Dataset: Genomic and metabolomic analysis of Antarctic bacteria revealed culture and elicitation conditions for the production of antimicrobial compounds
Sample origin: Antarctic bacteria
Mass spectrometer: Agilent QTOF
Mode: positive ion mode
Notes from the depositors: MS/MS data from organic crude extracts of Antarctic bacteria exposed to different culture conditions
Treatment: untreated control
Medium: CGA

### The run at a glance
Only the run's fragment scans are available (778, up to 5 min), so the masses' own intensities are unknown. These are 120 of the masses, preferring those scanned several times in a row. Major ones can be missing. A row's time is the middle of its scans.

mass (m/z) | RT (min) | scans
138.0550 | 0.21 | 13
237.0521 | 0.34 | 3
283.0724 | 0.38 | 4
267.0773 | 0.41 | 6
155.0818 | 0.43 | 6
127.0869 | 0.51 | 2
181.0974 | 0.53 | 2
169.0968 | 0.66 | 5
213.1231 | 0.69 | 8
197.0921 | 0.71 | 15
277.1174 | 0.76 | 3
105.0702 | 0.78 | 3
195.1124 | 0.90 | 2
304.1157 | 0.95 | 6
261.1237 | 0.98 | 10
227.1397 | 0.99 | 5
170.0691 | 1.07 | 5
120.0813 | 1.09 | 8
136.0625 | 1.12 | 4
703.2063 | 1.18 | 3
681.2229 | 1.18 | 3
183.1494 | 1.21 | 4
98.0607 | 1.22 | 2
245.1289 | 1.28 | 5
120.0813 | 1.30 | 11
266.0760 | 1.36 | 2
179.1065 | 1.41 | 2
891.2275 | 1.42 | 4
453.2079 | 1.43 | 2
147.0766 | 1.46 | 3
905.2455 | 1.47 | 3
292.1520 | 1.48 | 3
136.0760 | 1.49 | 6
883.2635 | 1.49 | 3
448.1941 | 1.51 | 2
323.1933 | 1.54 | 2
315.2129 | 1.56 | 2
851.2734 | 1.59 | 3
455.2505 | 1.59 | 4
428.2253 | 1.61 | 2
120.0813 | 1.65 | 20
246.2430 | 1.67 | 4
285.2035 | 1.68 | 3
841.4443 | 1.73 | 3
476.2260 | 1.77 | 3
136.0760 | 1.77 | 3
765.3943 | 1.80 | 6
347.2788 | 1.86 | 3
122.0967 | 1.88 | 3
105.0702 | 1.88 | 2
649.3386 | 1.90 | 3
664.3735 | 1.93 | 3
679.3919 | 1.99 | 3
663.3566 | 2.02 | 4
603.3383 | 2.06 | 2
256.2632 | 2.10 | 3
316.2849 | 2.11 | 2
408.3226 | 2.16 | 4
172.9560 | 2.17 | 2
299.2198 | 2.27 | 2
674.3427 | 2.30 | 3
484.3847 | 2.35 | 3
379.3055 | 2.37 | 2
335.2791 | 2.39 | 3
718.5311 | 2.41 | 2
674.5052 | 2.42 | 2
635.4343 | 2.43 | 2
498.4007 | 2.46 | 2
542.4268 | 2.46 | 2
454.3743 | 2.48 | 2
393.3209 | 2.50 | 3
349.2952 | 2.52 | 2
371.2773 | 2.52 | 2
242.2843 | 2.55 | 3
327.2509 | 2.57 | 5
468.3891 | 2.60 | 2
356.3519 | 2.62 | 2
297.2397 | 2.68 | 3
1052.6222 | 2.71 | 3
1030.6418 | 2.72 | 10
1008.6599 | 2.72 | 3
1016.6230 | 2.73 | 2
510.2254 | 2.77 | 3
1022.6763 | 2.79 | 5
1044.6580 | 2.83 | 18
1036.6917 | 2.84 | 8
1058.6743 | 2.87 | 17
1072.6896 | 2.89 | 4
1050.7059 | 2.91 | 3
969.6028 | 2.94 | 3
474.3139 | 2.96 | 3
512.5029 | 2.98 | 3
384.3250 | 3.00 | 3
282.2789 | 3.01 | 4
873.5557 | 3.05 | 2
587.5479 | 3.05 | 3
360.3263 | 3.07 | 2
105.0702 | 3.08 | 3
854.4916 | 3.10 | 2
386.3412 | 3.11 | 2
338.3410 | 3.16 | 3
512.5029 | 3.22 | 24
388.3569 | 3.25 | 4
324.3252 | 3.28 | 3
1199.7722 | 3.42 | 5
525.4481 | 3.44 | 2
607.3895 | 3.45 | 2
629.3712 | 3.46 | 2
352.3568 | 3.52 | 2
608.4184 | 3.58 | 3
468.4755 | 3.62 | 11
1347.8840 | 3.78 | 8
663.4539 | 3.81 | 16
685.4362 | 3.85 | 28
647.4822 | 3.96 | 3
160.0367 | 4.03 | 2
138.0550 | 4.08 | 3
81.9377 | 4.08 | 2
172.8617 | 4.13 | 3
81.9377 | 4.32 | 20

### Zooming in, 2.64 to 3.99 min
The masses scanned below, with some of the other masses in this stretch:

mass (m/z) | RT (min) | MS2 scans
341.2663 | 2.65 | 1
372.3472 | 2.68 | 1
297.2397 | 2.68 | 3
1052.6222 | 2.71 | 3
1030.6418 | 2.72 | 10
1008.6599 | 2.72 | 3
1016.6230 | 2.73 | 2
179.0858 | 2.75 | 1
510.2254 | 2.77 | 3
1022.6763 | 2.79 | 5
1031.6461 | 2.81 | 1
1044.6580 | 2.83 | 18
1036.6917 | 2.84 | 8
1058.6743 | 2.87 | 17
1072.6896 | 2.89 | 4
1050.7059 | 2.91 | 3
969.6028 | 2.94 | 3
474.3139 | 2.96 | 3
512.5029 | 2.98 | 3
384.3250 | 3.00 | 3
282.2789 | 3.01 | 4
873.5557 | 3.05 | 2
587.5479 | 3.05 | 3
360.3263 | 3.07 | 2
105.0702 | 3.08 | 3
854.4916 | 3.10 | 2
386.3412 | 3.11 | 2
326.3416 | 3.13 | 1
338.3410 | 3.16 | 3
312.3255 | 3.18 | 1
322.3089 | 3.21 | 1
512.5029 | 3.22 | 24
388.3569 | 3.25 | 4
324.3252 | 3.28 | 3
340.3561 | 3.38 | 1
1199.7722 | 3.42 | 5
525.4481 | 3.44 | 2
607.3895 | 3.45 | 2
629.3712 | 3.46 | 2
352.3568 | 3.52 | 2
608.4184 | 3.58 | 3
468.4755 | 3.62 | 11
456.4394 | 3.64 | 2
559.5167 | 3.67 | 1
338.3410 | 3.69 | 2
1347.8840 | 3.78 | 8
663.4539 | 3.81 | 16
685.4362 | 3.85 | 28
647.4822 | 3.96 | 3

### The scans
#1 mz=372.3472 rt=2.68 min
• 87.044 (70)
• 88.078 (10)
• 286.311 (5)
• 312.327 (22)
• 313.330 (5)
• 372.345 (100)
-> Ion C22H46NO3+, likely [M+H]+ of C22H45NO3; structure open.
Ranked candidates for C22H45NO3 [M+H]+:
  CCCCCCCCCCCCCCCCN(CCO)CCOC(C)=O (in silico), p=0.17
  none of these, p=0.83
Peak formulas, by exact mass:
  372.345: C22H46NO3+ precursor
  312.327: C20H42NO+
  286.311: C18H40NO+
  87.044: C4H7O2+

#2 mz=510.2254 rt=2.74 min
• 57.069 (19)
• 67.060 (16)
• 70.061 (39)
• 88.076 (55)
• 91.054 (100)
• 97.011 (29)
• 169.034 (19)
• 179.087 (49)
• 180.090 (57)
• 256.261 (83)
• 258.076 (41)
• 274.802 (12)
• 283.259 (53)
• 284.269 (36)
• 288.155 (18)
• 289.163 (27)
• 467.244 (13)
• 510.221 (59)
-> Fragments with one fitting formula: 88.076 C4H10NO+, 57.069 C4H9+.

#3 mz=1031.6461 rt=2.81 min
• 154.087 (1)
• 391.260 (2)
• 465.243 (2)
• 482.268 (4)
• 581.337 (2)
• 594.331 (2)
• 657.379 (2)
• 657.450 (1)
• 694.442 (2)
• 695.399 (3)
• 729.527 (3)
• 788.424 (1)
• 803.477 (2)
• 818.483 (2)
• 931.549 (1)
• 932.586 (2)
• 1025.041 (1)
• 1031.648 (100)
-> [M+Na]+ of C51H89N7O13; a weak lead is Surfactin A, CC(C)CCCCCCCC1CC(=O)NC(CCC(=O)O)C(=O)NC(CC(C)C)C(=O)NC(CC(C)C)C(=O)NC(C(C)C)C(=O)NC(CC(=O)O)C(=O)NC(CC(C)C)C(=O)NC(CC(C)C)C(=O)O1 or something close to it. What was isolated is the M+1 isotope of that ion.

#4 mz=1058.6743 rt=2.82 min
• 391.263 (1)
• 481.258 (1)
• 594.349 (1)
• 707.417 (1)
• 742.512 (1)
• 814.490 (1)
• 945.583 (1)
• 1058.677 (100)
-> Ion C53H93N7NaO13+, likely [M+Na]+ of C53H93N7O13; structure open.
Ranked candidates for C53H93N7O13 [M+Na]+:
  Surfactin C, CC(C)CCCCCCCCCC1CC(O)=NC(CCC(=O)O)C(O)=NC(CC(C)C)C(O)=NC(CC(C)C)C(O)=NC(C(C)C)C(O)=NC(CC(=O)O)C(O)=NC(CC(C)C)C(O)=NC(CC(C)C)C(=O)O1, p=0.05
  CCCCCCCCCCCCC1CC(=O)NC(CCC(=O)O)C(=O)NC(CC(C)C)C(=O)NC(CC(C)C)C(=O)NC(C(C)C)C(=O)NC(CC(=O)O)C(=O)NC(CC(C)C)C(=O)NC(CC(C)C)C(=O)O1, p=0.03
  CCC(C)CCCCCCCCC1CC(=O)NC(CCC(=O)O)C(=O)NC(CC(C)C)C(=O)NC(CC(C)C)C(=O)NC(C(C)C)C(=O)NC(CC(=O)O)C(=O)NC(CC(C)C)C(=O)NC(C(C)CC)C(=O)O1, p=0.03
  none of these, p=0.89

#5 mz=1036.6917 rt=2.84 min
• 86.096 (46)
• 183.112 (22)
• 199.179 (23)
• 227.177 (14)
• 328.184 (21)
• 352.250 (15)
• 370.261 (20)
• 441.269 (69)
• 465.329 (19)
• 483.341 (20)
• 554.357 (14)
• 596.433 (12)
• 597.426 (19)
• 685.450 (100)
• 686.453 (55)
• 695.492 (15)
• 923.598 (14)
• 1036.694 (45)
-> Elutes with scan 4, and together they fit one molecule, C53H93N7O13, as [M+Na]+ there and [M+H]+ here. Tentative: Surfactin C (C53H93N7O13, [M+H]+), CC(C)CC1NC(=O)C(CC(=O)O)NC(=O)C(C(C)C)NC(=O)C(CC(C)C)NC(=O)C(CC(C)C)NC(=O)C(CCC(=O)O)NC(=O)CC(CCCCCCCCCC(C)C)OC(=O)C(CC(C)C)NC1=O, or a close isomer. Branching and double-bond position are not determined by this spectrum.
Peak formulas, by exact mass:
  1036.694: C53H94N7O13+ precursor
  227.177: C17H23+
  86.096: C5H12N+

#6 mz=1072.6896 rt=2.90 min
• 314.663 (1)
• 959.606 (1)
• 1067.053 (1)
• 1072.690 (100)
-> Best ion formula, uncertain: C54H95N7NaO13+. This scan alone may not settle the call.

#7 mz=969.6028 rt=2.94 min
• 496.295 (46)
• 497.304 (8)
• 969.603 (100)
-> Best ion formula, uncertain: C56H88N2NaO6P2+. Another ion of the same compound would help confirm this.

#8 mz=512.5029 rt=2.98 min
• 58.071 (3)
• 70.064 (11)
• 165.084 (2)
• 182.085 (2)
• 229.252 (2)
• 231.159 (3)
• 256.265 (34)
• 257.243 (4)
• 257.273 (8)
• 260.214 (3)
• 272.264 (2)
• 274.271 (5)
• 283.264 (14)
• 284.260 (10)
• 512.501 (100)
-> Ion formula C32H66NO3+; adduct and structure open.
Peak formulas, by exact mass:
  512.501: C32H66NO3+ precursor
  283.264: C18H35O2+
  274.271: C16H36NO2+
  256.265: C16H34NO+
  229.252: C15H33O+
  70.064: C4H8N+

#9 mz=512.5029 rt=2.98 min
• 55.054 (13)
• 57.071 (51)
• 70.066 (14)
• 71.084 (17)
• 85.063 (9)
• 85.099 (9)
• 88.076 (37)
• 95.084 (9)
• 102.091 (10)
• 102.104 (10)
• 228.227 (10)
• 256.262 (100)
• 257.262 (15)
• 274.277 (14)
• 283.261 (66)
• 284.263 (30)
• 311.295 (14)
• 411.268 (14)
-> Ion formula C32H66NO3+; adduct and structure open.
Peak formulas, by exact mass:
  311.295: C20H39O2+
  283.261: C18H35O2+
  256.262: C16H34NO+
  95.084: C7H11+
  85.063: C5H9O+
  71.084: C5H11+
  57.071: C4H9+
  55.054: C4H7+

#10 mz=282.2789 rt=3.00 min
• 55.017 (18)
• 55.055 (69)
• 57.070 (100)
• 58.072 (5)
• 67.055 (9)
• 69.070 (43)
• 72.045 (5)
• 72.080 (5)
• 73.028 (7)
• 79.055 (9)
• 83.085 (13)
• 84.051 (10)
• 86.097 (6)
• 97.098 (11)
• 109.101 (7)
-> Ion formula C18H36NO+; adduct and structure open.
Peak formulas, by exact mass:
  109.101: C8H13+
  86.097: C5H12N+
  83.085: C6H11+
  79.055: C6H7+
  72.080: C4H10N+
  72.045: C3H6NO+
  69.070: C5H9+
  67.055: C5H7+
  57.070: C4H9+
  55.055: C4H7+
  55.017: C3H3O+

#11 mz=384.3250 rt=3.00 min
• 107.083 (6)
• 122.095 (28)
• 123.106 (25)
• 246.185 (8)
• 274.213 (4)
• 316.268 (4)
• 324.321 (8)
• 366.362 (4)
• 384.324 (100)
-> Best ion formula, uncertain: C26H42NO+.

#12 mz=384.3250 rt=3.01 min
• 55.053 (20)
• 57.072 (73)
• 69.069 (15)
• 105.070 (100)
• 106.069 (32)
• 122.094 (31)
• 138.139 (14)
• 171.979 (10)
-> Ion formula C26H42NO+; adduct and structure open.
Peak formulas, by exact mass:
  105.070: C8H9+
  69.069: C5H9+
  55.053: C4H7+

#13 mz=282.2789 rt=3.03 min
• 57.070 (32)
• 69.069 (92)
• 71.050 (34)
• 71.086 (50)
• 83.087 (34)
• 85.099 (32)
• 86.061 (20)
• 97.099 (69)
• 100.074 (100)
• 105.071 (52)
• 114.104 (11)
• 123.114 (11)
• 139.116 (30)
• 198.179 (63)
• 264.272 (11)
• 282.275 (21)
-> Ion C18H36NO+, likely [M+H]+ of C18H35NO; structure open. Likely class: Fatty Acyls.
Peak formulas, by exact mass:
  282.275: C18H36NO+ precursor
  105.071: C8H9+
  100.074: C5H10NO+
  97.099: C7H13+
  86.061: C4H8NO+
  83.087: C6H11+
  71.086: C5H11+
  71.050: C4H7O+
  69.069: C5H9+
  57.070: C4H9+

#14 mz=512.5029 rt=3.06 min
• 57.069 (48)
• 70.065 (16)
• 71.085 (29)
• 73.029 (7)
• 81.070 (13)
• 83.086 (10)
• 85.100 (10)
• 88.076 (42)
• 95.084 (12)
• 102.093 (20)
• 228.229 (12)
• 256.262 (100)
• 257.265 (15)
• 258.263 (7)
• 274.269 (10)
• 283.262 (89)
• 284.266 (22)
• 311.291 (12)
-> Ion formula C32H66NO3+; adduct and structure open.
Peak formulas, by exact mass:
  311.291: C20H39O2+
  283.262: C18H35O2+
  256.262: C16H34NO+
  228.229: C14H30NO+
  95.084: C7H11+
  85.100: C6H13+
  83.086: C6H11+
  81.070: C6H9+
  73.029: C3H5O2+
  71.085: C5H11+
  57.069: C4H9+

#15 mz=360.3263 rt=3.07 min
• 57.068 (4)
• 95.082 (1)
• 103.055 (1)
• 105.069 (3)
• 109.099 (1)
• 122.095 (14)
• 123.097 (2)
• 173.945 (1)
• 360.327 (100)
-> Ion C24H42NO+, likely [M+H]+ of C24H41NO; structure open.
Peak formulas, by exact mass:
  360.327: C24H42NO+ precursor
  122.095: C8H12N+
  105.069: C8H9+
  103.055: C8H7+
  57.068: C4H9+

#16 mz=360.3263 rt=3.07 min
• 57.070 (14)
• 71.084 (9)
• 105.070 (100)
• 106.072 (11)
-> Best ion formula, uncertain: C24H42NO+.
Peak formulas, by exact mass:
  105.070: C8H9+
  71.084: C5H11+
  57.070: C4H9+

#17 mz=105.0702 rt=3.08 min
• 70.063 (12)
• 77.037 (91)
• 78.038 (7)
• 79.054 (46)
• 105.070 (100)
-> Best ion formula, uncertain: C8H9+. Possibly formed in the source.
Peak formulas, by exact mass:
  105.070: C8H9+ precursor
  79.054: C6H7+
  77.037: C6H5+

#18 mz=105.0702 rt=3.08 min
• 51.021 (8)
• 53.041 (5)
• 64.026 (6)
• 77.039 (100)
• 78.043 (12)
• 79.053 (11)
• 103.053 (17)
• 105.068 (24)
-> Ion formula C8H9+; adduct and structure open. Possibly formed in the source.
Peak formulas, by exact mass:
  105.068: C8H9+ precursor
  79.053: C6H7+
  77.039: C6H5+

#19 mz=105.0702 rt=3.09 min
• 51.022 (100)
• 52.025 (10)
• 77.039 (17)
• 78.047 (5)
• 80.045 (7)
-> Ion formula C8H9+; adduct and structure open. Possibly formed in the source.
Peak formulas, by exact mass:
  77.039: C6H5+
  51.022: C4H3+

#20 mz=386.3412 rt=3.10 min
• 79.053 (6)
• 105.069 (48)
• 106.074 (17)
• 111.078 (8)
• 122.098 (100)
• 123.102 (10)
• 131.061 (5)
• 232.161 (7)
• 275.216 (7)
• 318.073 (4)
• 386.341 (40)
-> Ion C26H44NO+, likely [M+H]+ of C26H43NO; structure open.
Peak formulas, by exact mass:
  386.341: C26H44NO+ precursor
  122.098: C8H12N+
  105.069: C8H9+
  79.053: C6H7+

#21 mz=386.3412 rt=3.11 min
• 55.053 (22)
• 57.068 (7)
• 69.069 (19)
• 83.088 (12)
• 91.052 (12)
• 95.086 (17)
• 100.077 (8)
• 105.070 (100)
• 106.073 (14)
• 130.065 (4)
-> Ion formula C26H44NO+; adduct and structure open.
Peak formulas, by exact mass:
  130.065: C9H8N+
  105.070: C8H9+
  95.086: C7H11+
  69.069: C5H9+
  55.053: C4H7+

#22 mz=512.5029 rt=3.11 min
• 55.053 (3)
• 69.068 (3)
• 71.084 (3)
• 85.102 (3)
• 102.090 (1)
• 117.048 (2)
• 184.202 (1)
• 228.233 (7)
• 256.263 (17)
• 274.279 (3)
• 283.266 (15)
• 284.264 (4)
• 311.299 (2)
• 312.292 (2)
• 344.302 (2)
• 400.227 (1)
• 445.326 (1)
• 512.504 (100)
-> Ion formula C32H66NO3+; adduct and structure open.
Peak formulas, by exact mass:
  512.504: C32H66NO3+ precursor
  312.292: C19H38NO2+
  256.263: C16H34NO+
  228.233: C14H30NO+
  102.090: C5H12NO+
  85.102: C6H13+
  71.084: C5H11+
  69.068: C5H9+
  55.053: C4H7+

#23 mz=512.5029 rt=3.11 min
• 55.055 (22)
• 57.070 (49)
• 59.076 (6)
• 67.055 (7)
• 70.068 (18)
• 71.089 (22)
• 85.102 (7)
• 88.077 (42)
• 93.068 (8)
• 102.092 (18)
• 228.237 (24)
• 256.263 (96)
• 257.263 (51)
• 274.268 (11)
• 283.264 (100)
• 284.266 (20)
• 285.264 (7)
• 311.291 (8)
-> Ion formula C32H66NO3+; adduct and structure open.
Peak formulas, by exact mass:
  311.291: C20H39O2+
  283.264: C18H35O2+
  256.263: C16H34NO+
  93.068: C7H9+
  85.102: C6H13+
  67.055: C5H7+
  57.070: C4H9+
  55.055: C4H7+

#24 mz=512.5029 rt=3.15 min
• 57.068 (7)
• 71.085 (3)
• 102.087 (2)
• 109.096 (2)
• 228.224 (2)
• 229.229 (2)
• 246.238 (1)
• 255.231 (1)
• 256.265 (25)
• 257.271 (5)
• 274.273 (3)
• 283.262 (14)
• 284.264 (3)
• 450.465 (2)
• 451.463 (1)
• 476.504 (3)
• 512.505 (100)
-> Ion formula C32H66NO3+; adduct and structure open.
Peak formulas, by exact mass:
  512.505: C32H66NO3+ precursor
  450.465: C30H60NO+
  283.262: C18H35O2+
  274.273: C16H36NO2+
  256.265: C16H34NO+
  255.231: C16H31O2+
  71.085: C5H11+
  57.068: C4H9+

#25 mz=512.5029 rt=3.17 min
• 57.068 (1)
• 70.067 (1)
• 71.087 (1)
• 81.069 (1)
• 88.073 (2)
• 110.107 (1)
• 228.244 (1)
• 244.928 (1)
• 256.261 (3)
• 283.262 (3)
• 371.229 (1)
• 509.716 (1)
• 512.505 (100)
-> Ion formula C32H66NO3+; adduct and structure open.
Peak formulas, by exact mass:
  512.505: C32H66NO3+ precursor
  283.262: C18H35O2+
  256.261: C16H34NO+
  81.069: C6H9+
  71.087: C5H11+
  57.068: C4H9+

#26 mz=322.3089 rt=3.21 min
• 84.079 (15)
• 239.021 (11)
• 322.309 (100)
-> Best ion formula, uncertain: C21H40NO+. This scan alone may not settle the call.
Peak formulas, by exact mass:
  322.309: C21H40NO+ precursor
  84.079: C5H10N+

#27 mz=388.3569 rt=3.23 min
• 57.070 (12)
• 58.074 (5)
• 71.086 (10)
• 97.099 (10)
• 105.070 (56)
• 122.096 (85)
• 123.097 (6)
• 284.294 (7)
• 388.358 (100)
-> Ion formula C26H46NO+; adduct and structure open. Likely class: Fatty Acyls.
Peak formulas, by exact mass:
  388.358: C26H46NO+ precursor
  284.294: C18H38NO+
  122.096: C8H12N+
  105.070: C8H9+
  71.086: C5H11+
  57.070: C4H9+

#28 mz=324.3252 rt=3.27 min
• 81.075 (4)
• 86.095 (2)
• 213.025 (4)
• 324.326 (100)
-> Best ion formula, uncertain: C21H42NO+.

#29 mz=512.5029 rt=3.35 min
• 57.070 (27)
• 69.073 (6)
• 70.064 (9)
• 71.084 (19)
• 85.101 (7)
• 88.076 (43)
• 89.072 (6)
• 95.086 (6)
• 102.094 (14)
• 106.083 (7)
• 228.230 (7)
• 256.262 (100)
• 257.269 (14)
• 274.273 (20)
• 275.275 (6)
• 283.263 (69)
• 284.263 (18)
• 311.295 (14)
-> Ion formula C32H66NO3+; adduct and structure open.
Peak formulas, by exact mass:
  311.295: C20H39O2+
  283.263: C18H35O2+
  274.273: C16H36NO2+
  256.262: C16H34NO+
  228.230: C14H30NO+
  95.086: C7H11+
  85.101: C6H13+
  71.084: C5H11+
  57.070: C4H9+

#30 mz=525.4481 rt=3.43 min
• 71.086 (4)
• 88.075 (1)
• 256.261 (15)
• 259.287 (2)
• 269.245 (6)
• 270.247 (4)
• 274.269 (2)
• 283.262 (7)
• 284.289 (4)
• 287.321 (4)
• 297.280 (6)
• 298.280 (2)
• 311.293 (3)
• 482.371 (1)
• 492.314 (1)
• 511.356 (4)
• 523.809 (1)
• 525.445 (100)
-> Fragments with one fitting formula: 88.075 C4H10NO+, 71.086 C5H11+.

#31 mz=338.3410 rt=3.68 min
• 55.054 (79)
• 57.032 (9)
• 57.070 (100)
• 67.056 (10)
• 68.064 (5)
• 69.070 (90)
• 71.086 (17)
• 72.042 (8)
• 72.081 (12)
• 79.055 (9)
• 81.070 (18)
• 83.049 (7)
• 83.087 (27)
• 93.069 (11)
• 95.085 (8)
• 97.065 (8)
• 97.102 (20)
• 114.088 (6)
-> Ion C22H44NO+, likely [M+H]+ of C22H43NO; structure open.
Peak formulas, by exact mass:
  97.102: C7H13+
  97.065: C6H9O+
  95.085: C7H11+
  93.069: C7H9+
  83.087: C6H11+
  83.049: C5H7O+
  81.070: C6H9+
  79.055: C6H7+
  72.081: C4H10N+
  71.086: C5H11+
  69.070: C5H9+
  67.056: C5H7+
  57.070: C4H9+
  57.032: C3H5O+
  55.054: C4H7+

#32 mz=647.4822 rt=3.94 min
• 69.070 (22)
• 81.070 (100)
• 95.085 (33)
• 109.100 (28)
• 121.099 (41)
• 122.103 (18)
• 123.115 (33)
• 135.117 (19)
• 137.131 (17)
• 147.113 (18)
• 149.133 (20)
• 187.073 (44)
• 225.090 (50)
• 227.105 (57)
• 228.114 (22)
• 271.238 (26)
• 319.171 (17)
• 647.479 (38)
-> Fragments with one fitting formula: 149.133 C11H17+, 135.117 C10H15+, 81.070 C6H9+, 69.070 C5H9+. Candidate ion formulas, none certain: C34H67N2O9+, score 0.12.

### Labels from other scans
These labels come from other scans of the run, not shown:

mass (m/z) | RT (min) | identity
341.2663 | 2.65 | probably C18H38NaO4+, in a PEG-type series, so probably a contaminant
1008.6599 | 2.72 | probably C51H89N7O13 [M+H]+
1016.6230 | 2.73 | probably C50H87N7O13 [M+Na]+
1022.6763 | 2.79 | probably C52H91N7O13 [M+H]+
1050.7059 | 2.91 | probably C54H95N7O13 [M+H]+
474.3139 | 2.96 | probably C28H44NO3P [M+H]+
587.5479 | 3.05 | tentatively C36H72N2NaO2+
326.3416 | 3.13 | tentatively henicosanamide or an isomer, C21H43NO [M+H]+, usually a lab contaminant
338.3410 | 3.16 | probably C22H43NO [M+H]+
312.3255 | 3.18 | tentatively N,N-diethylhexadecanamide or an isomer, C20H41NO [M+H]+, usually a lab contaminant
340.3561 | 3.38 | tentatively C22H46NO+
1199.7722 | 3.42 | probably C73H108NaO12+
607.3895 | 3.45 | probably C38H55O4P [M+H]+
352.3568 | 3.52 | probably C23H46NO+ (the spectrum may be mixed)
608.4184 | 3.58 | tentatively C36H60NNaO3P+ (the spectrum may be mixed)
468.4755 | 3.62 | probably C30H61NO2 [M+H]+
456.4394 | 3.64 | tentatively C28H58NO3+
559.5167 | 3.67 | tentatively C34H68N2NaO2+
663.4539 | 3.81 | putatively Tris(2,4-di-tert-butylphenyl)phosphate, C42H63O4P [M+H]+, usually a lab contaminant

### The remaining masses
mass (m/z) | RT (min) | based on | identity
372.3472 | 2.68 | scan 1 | probably C22H45NO3 [M+H]+
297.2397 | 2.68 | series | likely an ethoxylated polymer, in a series with steps of C2H4O
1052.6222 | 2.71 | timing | probably [M+2Na-H]+ of the molecule that gives 1008.6599 (C51H89N7O13)
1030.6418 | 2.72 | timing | probably [M+Na]+ of the molecule that gives 1008.6599 (C51H89N7O13)
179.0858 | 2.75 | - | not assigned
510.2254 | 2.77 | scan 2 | not assigned
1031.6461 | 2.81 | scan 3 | perhaps an isotope peak of C51H89N7NaO13+
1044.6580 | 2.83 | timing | probably [M+Na]+ of the molecule that gives 1022.6763 (C52H91N7O13)
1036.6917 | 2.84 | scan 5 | tentatively Surfactin C or an isomer, C53H93N7O13 [M+H]+
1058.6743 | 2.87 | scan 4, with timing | probably [M+Na]+ of the molecule that gives 1036.6917 (tentatively Surfactin C or an isomer)
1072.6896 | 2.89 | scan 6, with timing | probably [M+Na]+ of the molecule that gives 1050.7059 (C54H95N7O13)
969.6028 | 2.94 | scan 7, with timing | probably [2M+Na]+ of the molecule that gives 474.3139 (C28H44NO3P)
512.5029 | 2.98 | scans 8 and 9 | C32H66NO3+
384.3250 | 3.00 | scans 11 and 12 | tentatively C26H42NO+
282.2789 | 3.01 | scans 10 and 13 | probably C18H35NO [M+H]+
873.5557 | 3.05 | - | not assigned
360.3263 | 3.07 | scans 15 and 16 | probably C24H41NO [M+H]+
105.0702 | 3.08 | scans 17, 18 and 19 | tentatively C8H9+
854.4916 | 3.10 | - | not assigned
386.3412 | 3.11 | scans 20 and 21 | probably C26H43NO [M+H]+
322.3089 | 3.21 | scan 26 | tentatively C21H40NO+
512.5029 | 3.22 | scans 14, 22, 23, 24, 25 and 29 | C32H66NO3+
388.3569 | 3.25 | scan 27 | C26H46NO+
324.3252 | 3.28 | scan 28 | tentatively C21H42NO+
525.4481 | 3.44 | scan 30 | not assigned
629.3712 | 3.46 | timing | probably [M+Na]+ of the molecule that gives 607.3895 (C38H55O4P)
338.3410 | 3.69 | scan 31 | probably C22H43NO [M+H]+
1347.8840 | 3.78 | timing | probably [2M+Na]+ of the molecule that gives 663.4539 (putatively Tris(2,4-di-tert-butylphenyl)phosphate), usually a lab contaminant
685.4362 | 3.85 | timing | probably [M+Na]+ of the molecule that gives 663.4539 (putatively Tris(2,4-di-tert-butylphenyl)phosphate), usually a lab contaminant
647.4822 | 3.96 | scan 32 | not assigned

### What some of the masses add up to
- At 2.72 min, 3 masses probably come from one molecule, C51H89N7O13: 1008.6599 [M+H]+, 1030.6418 [M+Na]+ and 1052.6222 [M+2Na-H]+.
- At 2.79 min, 2 masses probably come from one molecule, C52H91N7O13: 1022.6763 [M+H]+ and 1044.6580 [M+Na]+.
- At 2.84 min, 2 masses probably come from one molecule, tentatively Surfactin C or an isomer (C53H93N7O13): 1036.6917 [M+H]+ and 1058.6743 [M+Na]+.
- At 2.91 min, 2 masses probably come from one molecule, C54H95N7O13: 1050.7059 [M+H]+ and 1072.6896 [M+Na]+.
- At 2.96 min, 2 masses probably come from one molecule, C28H44NO3P: 474.3139 [M+H]+ and 969.6028 [2M+Na]+.
- At 3.45 min, 2 masses probably come from one molecule, C38H55O4P: 607.3895 [M+H]+ and 629.3712 [M+Na]+.
- At 3.81 min, 3 masses probably come from one molecule, putatively Tris(2,4-di-tert-butylphenyl)phosphate (C42H63O4P), usually a lab contaminant: 663.4539 [M+H]+, 685.4362 [M+Na]+ and 1347.8840 [2M+Na]+.